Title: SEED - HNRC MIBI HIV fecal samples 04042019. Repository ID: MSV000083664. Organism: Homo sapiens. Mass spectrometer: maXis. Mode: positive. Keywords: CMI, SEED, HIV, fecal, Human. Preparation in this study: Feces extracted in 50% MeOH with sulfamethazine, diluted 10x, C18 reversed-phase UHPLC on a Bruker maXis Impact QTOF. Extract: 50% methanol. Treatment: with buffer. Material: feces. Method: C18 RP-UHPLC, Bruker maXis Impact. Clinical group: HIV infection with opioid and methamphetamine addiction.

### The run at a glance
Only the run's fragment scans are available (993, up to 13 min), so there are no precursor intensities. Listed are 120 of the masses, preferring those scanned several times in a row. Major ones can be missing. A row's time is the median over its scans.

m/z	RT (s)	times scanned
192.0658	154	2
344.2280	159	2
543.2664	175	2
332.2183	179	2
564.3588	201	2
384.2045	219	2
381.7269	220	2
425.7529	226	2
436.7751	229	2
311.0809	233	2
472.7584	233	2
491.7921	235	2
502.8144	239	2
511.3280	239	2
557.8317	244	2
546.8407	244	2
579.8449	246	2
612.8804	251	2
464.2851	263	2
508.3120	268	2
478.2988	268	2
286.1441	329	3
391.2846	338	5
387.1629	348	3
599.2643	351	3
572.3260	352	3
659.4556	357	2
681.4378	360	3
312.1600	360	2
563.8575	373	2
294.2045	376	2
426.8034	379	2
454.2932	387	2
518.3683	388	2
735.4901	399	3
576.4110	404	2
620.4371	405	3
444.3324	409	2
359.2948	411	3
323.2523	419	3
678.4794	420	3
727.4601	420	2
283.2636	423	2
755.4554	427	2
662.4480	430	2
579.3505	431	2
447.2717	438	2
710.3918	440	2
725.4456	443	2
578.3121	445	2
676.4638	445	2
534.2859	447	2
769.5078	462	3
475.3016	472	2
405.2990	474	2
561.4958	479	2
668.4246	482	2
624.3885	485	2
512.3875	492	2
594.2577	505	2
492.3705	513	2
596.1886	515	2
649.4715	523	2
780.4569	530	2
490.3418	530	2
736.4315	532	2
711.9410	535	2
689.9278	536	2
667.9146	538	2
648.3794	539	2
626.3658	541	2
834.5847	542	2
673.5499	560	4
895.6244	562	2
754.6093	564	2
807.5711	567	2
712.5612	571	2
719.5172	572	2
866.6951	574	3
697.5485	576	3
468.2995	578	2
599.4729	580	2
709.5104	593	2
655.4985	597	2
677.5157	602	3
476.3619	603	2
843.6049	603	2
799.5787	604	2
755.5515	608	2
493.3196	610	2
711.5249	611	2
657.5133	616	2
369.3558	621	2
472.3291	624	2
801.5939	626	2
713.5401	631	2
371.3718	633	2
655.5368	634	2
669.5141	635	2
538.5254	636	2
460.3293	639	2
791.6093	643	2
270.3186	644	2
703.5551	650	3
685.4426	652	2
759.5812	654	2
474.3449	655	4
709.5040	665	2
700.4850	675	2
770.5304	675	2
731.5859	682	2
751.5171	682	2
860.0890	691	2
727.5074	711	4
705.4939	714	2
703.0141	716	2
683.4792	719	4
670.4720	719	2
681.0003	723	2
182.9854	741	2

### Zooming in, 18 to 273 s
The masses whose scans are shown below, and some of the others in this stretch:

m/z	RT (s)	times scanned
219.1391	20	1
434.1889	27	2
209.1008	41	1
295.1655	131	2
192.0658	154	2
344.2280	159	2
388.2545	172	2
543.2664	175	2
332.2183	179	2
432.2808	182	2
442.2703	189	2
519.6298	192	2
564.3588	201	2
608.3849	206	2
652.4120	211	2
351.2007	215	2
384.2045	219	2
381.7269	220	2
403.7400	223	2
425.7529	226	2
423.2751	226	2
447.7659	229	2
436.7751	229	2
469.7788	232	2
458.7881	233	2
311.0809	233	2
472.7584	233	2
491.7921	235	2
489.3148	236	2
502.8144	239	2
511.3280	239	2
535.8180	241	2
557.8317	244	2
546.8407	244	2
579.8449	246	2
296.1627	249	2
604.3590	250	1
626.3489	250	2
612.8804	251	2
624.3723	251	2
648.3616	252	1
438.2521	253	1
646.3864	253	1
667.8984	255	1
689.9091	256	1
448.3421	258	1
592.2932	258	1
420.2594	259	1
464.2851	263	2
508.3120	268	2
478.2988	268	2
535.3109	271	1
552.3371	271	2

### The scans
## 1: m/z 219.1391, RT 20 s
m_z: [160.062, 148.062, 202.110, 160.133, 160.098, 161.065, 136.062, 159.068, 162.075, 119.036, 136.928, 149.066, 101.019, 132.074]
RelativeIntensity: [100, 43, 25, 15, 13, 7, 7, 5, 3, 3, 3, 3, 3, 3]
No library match. Formula: undetermined.

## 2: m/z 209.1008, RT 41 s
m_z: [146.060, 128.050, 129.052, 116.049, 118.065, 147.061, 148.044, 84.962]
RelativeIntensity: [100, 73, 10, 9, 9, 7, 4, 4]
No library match. Formula: undetermined.

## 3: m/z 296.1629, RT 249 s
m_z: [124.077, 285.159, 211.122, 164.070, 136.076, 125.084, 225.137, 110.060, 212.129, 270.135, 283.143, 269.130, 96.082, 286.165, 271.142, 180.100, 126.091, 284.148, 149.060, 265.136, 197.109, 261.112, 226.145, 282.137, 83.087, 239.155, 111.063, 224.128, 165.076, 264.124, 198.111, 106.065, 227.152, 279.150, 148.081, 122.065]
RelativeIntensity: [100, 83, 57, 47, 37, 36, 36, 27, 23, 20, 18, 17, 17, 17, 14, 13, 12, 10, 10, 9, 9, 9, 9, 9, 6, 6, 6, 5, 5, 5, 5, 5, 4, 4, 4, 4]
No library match. Formula: undetermined. By mass alone: 136.076 C8H10NO+, 110.060 C6H8NO+. Often a marker: 136.076 (tyrosine immonium); isomers are possible.

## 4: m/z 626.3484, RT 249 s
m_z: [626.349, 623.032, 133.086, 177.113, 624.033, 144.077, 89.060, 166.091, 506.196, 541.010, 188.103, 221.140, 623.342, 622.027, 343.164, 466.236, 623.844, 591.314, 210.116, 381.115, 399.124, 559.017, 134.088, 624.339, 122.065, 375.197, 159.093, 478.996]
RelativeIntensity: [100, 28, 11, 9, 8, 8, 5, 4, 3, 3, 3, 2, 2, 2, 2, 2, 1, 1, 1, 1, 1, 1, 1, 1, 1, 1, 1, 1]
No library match. Formula: undetermined. By mass alone: 144.077 C5H10N3O2+, 133.086 C6H13O3+, 89.060 C4H9O2+. Often a marker: 133.086 (polyethylene glycol unit), 89.060 (polyethylene glycol unit); isomers are possible.

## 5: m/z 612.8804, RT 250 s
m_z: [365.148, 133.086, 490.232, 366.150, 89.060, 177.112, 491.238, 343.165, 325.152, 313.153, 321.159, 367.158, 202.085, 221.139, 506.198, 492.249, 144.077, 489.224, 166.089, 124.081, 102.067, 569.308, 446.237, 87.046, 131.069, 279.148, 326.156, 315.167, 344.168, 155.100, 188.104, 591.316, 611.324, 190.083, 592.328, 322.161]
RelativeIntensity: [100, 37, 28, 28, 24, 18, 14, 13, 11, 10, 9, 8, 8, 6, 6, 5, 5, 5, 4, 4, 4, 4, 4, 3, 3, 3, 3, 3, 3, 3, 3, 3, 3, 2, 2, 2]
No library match. Formula: undetermined. By mass alone: 144.077 C5H10N3O2+, 133.086 C6H13O3+, 89.060 C4H9O2+. Often a marker: 133.086 (polyethylene glycol unit), 89.060 (polyethylene glycol unit); isomers are possible.

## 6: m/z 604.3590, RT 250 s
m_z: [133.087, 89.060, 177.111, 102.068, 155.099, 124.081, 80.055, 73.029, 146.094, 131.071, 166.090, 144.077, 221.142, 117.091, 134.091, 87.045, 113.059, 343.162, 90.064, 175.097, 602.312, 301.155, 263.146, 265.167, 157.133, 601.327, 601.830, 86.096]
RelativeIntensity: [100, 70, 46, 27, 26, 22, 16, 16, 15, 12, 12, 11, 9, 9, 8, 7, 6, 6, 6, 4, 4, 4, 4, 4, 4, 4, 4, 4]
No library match. Formula: undetermined. By mass alone: 144.077 C5H10N3O2+, 133.087 C6H13O3+, 131.071 C6H11O3+, 117.091 C6H13O2+, 89.060 C4H9O2+, 87.045 C4H7O2+, 73.029 C3H5O2+. Often a marker: 133.087 (polyethylene glycol unit), 89.060 (polyethylene glycol unit); isomers are possible.

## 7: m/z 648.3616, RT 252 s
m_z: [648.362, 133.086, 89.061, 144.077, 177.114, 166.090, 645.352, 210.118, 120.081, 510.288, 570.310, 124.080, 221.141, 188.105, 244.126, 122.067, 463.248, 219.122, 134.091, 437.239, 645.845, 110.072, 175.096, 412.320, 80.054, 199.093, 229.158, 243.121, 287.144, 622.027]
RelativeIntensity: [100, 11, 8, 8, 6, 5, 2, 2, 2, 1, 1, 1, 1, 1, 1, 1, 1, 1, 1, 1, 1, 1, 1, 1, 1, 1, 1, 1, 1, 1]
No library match. Formula: undetermined. By mass alone: 144.077 C5H10N3O2+, 133.086 C6H13O3+, 120.081 C8H10N+, 110.072 C5H8N3+. Often a marker: 133.086 (polyethylene glycol unit), 120.081 (phenylalanine immonium); isomers are possible.

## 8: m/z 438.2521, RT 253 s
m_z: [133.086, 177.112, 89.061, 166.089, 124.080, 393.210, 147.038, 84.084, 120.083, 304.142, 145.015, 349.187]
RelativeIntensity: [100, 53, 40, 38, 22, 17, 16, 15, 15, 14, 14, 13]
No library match. Formula: undetermined. By mass alone: 133.086 C6H13O3+, 89.061 C4H9O2+. Often a marker: 133.086 (polyethylene glycol unit), 89.061 (polyethylene glycol unit); isomers are possible.

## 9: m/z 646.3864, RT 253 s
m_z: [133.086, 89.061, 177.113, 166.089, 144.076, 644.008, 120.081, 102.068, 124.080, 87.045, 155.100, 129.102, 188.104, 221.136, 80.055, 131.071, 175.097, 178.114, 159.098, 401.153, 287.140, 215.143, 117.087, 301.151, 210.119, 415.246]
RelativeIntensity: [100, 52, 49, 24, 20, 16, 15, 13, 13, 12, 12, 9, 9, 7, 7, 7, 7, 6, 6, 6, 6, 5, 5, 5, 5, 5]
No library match. Formula: undetermined. By mass alone: 133.086 C6H13O3+, 120.081 C8H10N+, 87.045 C4H7O2+. Often a marker: 133.086 (polyethylene glycol unit), 120.081 (phenylalanine immonium); isomers are possible.

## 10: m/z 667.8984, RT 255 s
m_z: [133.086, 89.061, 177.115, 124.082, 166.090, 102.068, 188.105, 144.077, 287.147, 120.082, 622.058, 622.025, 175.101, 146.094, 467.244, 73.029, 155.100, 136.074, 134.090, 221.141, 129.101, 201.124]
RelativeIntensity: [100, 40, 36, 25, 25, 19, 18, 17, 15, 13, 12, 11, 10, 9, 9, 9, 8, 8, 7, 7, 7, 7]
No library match. Formula: undetermined. By mass alone: 144.077 C5H10N3O2+, 89.061 C4H9O2+, 73.029 C3H5O2+. Often a marker: 89.061 (polyethylene glycol unit); isomers are possible.

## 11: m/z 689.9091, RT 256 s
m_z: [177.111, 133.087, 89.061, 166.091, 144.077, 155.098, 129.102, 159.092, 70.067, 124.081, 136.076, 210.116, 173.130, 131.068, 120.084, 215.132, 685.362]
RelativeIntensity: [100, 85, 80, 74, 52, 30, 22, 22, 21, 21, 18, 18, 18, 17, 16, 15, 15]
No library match. Formula: undetermined. By mass alone: 159.092 C10H11N2+, 144.077 C5H10N3O2+. Often a marker: 159.092 (tryptophan immonium); isomers are possible.

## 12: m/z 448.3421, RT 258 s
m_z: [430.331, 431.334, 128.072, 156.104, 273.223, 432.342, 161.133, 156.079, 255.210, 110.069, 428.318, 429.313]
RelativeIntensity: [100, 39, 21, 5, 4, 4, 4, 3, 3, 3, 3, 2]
Ion formula C27H46NO4+; adduct and structure open.

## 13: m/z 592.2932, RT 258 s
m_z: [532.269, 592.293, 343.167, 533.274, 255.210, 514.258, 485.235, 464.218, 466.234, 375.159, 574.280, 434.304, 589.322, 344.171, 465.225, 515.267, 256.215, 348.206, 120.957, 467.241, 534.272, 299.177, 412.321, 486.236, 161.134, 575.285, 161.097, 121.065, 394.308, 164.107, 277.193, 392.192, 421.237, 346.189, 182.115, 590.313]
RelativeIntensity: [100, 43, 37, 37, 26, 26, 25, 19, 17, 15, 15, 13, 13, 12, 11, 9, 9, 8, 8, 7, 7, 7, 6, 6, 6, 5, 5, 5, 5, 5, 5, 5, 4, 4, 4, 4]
C29H47NNaO8S+; most likely C29H47NO8S as [M+Na]+. No structure assigned.

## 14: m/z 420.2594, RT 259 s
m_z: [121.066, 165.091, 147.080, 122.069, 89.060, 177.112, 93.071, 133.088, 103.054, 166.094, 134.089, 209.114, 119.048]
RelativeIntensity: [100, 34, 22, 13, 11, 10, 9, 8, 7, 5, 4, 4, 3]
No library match. Formula: undetermined. By mass alone: 121.066 C8H9O+, 103.054 C8H7+, 93.071 C7H9+, 89.060 C4H9O2+.

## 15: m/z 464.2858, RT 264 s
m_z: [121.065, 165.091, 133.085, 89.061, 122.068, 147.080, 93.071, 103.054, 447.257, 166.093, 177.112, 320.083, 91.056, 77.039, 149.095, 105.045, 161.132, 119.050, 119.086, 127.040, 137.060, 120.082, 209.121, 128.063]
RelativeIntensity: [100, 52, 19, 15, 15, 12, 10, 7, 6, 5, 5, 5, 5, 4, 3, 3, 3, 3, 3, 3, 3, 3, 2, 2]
Tentatively OCCOCCOCCOCCOCCOCCOCCOCCOc1ccccc1 (C22H38O9, [M+NH4]+). Estimated probability 0.60. Likely class: Phenol ethers. A better scan would help confirm this.
Structure candidates for C22H38O9 [M+NH4]+, most likely first:
  OCCOCCOCCOCCOCCOCCOCCOCCOc1ccccc1: 60%
  something else: 40%
Assigned peaks:
  m/z 93.071 C7H9+
  m/z 103.054 C8H7+
  m/z 121.065 C8H9O+
  m/z 147.080 C10H11O+
  m/z 165.091 C10H13O2+
  m/z 177.112 C8H17O4+

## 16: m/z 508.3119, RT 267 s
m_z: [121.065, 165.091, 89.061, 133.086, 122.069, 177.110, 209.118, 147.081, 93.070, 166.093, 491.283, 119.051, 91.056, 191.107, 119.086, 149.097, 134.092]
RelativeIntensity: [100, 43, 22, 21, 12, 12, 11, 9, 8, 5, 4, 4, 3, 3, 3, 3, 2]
[M+NH4]+ of C24H42O10, probably OCCOCCOCCOCCOCCOCCOCCOCCOCCOc1ccccc1. Estimated probability 0.75. Likely class: Phenol ethers.
Structure candidates for C24H42O10 [M+NH4]+, most likely first:
  OCCOCCOCCOCCOCCOCCOCCOCCOCCOc1ccccc1: 75%
  something else: 25%
Assigned peaks:
  m/z 89.061 C4H9O2+ (*CCOCCO)
  m/z 93.070 C7H9+
  m/z 121.065 C8H9O+ (*CCOc1ccccc1)
  m/z 133.086 C6H13O3+ (*CCOCCOCCO)
  m/z 147.081 C10H11O+
  m/z 165.091 C10H13O2+ (*CCOCCOc1ccccc1)
  m/z 209.118 C12H17O3+ (*CCOCCOCCOc1ccccc1)

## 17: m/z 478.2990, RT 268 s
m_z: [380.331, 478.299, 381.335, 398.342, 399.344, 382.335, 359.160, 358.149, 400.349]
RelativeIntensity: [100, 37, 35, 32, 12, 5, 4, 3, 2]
Ion formula probably C27H44NO4S+. Estimated probability 0.63. Likely class: Steroids and steroid derivatives.
Assigned peaks:
  m/z 380.331 C27H42N+ (H2O4S lost)
  m/z 398.342 C27H44NO+ (SO3 lost)
  m/z 478.299 C27H44NO4S+ (precursor)

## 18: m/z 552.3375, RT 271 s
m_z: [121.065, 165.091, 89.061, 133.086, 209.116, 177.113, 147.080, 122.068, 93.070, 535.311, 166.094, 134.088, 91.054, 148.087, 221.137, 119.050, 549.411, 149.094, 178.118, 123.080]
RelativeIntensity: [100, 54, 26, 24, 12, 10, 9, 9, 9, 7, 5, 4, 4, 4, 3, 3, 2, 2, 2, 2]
[M+NH4]+ of C26H46O11, probably OCCOCCOCCOCCOCCOCCOCCOCCOCCOCCOc1ccccc1. Estimated probability 0.73.
Structure candidates for C26H46O11 [M+NH4]+, most likely first:
  OCCOCCOCCOCCOCCOCCOCCOCCOCCOCCOc1ccccc1: 73%
  something else: 27%
Assigned peaks:
  m/z 89.061 C4H9O2+ (*CCOCCO)
  m/z 93.070 C7H9+
  m/z 121.065 C8H9O+ (*CCOc1ccccc1)
  m/z 133.086 C6H13O3+ (*CCOCCOCCO)
  m/z 165.091 C10H13O2+ (*CCOCCOc1ccccc1)
  m/z 177.113 C8H17O4+ (*CCOCCOCCOCCO)
  m/z 535.311 C26H47O11+ (NH3 lost)

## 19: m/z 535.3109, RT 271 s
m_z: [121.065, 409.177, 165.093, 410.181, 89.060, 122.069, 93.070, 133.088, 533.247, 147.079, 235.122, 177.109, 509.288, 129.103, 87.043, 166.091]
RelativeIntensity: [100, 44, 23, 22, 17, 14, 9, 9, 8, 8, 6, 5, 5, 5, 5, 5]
Comes out with scan 18, and together they fit one molecule, C26H46O11, as [M+NH4]+ there and [M+H]+ here. The ion is then C26H47O11+.
Assigned peaks:
  m/z 89.060 C4H9O2+
  m/z 93.070 C7H9+
  m/z 121.065 C8H9O+

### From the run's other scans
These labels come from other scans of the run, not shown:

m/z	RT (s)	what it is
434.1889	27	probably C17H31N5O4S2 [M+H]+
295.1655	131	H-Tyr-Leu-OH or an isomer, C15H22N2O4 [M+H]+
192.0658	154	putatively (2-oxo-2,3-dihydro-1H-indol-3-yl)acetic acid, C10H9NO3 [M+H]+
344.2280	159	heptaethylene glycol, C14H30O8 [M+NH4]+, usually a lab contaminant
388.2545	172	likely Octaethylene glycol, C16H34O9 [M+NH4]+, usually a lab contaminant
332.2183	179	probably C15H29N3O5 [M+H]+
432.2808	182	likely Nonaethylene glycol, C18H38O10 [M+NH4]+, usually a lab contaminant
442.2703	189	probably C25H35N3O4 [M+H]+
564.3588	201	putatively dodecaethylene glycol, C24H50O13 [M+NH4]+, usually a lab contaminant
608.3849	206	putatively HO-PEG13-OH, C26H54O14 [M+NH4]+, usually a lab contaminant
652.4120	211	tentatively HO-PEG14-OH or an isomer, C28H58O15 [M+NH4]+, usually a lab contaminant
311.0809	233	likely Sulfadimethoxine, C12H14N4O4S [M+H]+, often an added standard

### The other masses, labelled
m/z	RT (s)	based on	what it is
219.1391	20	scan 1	unlabelled
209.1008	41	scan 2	unlabelled
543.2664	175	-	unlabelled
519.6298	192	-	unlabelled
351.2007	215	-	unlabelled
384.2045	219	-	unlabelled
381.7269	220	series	likely a PEG-type polymer or detergent, one of a series with steps of C2H4O
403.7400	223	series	likely a PEG-type polymer or detergent, one of a series with steps of C2H4O
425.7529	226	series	likely a PEG-type polymer or detergent, one of a series with steps of C2H4O
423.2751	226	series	likely a PEG-type polymer or detergent, one of a series with steps of C2H4O
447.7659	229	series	likely a PEG-type polymer or detergent, one of a series with steps of C2H4O
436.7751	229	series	likely a PEG-type polymer or detergent, one of a series with steps of C2H4O
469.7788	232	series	likely a PEG-type polymer or detergent, one of a series with steps of C2H4O
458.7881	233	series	likely a PEG-type polymer or detergent, one of a series with steps of C2H4O
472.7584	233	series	likely a PEG-type polymer or detergent, one of a series with steps of C2H4O
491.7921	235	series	likely a PEG-type polymer or detergent, one of a series with steps of C2H4O
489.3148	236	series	likely a PEG-type polymer or detergent, one of a series with steps of C2H4O
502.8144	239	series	likely a PEG-type polymer or detergent, one of a series with steps of C2H4O
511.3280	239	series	likely a PEG-type polymer or detergent, one of a series with steps of C2H4O
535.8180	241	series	likely a PEG-type polymer or detergent, one of a series with steps of C2H4O
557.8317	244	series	likely a PEG-type polymer or detergent, one of a series with steps of C2H4O
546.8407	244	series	likely a PEG-type polymer or detergent, one of a series with steps of C2H4O
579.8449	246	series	likely a PEG-type polymer or detergent, one of a series with steps of C2H4O
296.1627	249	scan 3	unlabelled
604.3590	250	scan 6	unlabelled
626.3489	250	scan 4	unlabelled
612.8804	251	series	likely a PEG-type polymer or detergent, one of a series with steps of C2H4O
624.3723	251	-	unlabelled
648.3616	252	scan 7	unlabelled
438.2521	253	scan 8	unlabelled
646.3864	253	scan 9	unlabelled
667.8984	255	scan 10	unlabelled
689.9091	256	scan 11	unlabelled
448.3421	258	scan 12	probably C27H46NO4+
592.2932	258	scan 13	probably C29H47NO8S [M+Na]+
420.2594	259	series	likely a PEG-type polymer or detergent, one of a series with steps of C2H4O
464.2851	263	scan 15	tentatively OCCOCCOCCOCCOCCOCCOCCOCCOc1ccccc1, C22H38O9 [M+NH4]+, usually a lab contaminant
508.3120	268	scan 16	likely OCCOCCOCCOCCOCCOCCOCCOCCOCCOc1ccccc1, C24H42O10 [M+NH4]+, usually a lab contaminant
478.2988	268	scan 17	tentatively C27H44NO4S+
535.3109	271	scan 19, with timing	probably [M+H]+ of the molecule that gives 552.3371 (likely OCCOCCOCCOCCOCCOCCOCCOCCOCCOCCOc1ccccc1), usually a lab contaminant
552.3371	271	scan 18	likely OCCOCCOCCOCCOCCOCCOCCOCCOCCOCCOc1ccccc1, C26H46O11 [M+NH4]+, usually a lab contaminant

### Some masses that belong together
- At 271 s, 2 masses probably come from one molecule, likely OCCOCCOCCOCCOCCOCCOCCOCCOCCOCCOc1ccccc1 (C26H46O11), usually a lab contaminant: 552.3371 [M+NH4]+ and 535.3109 [M+H]+.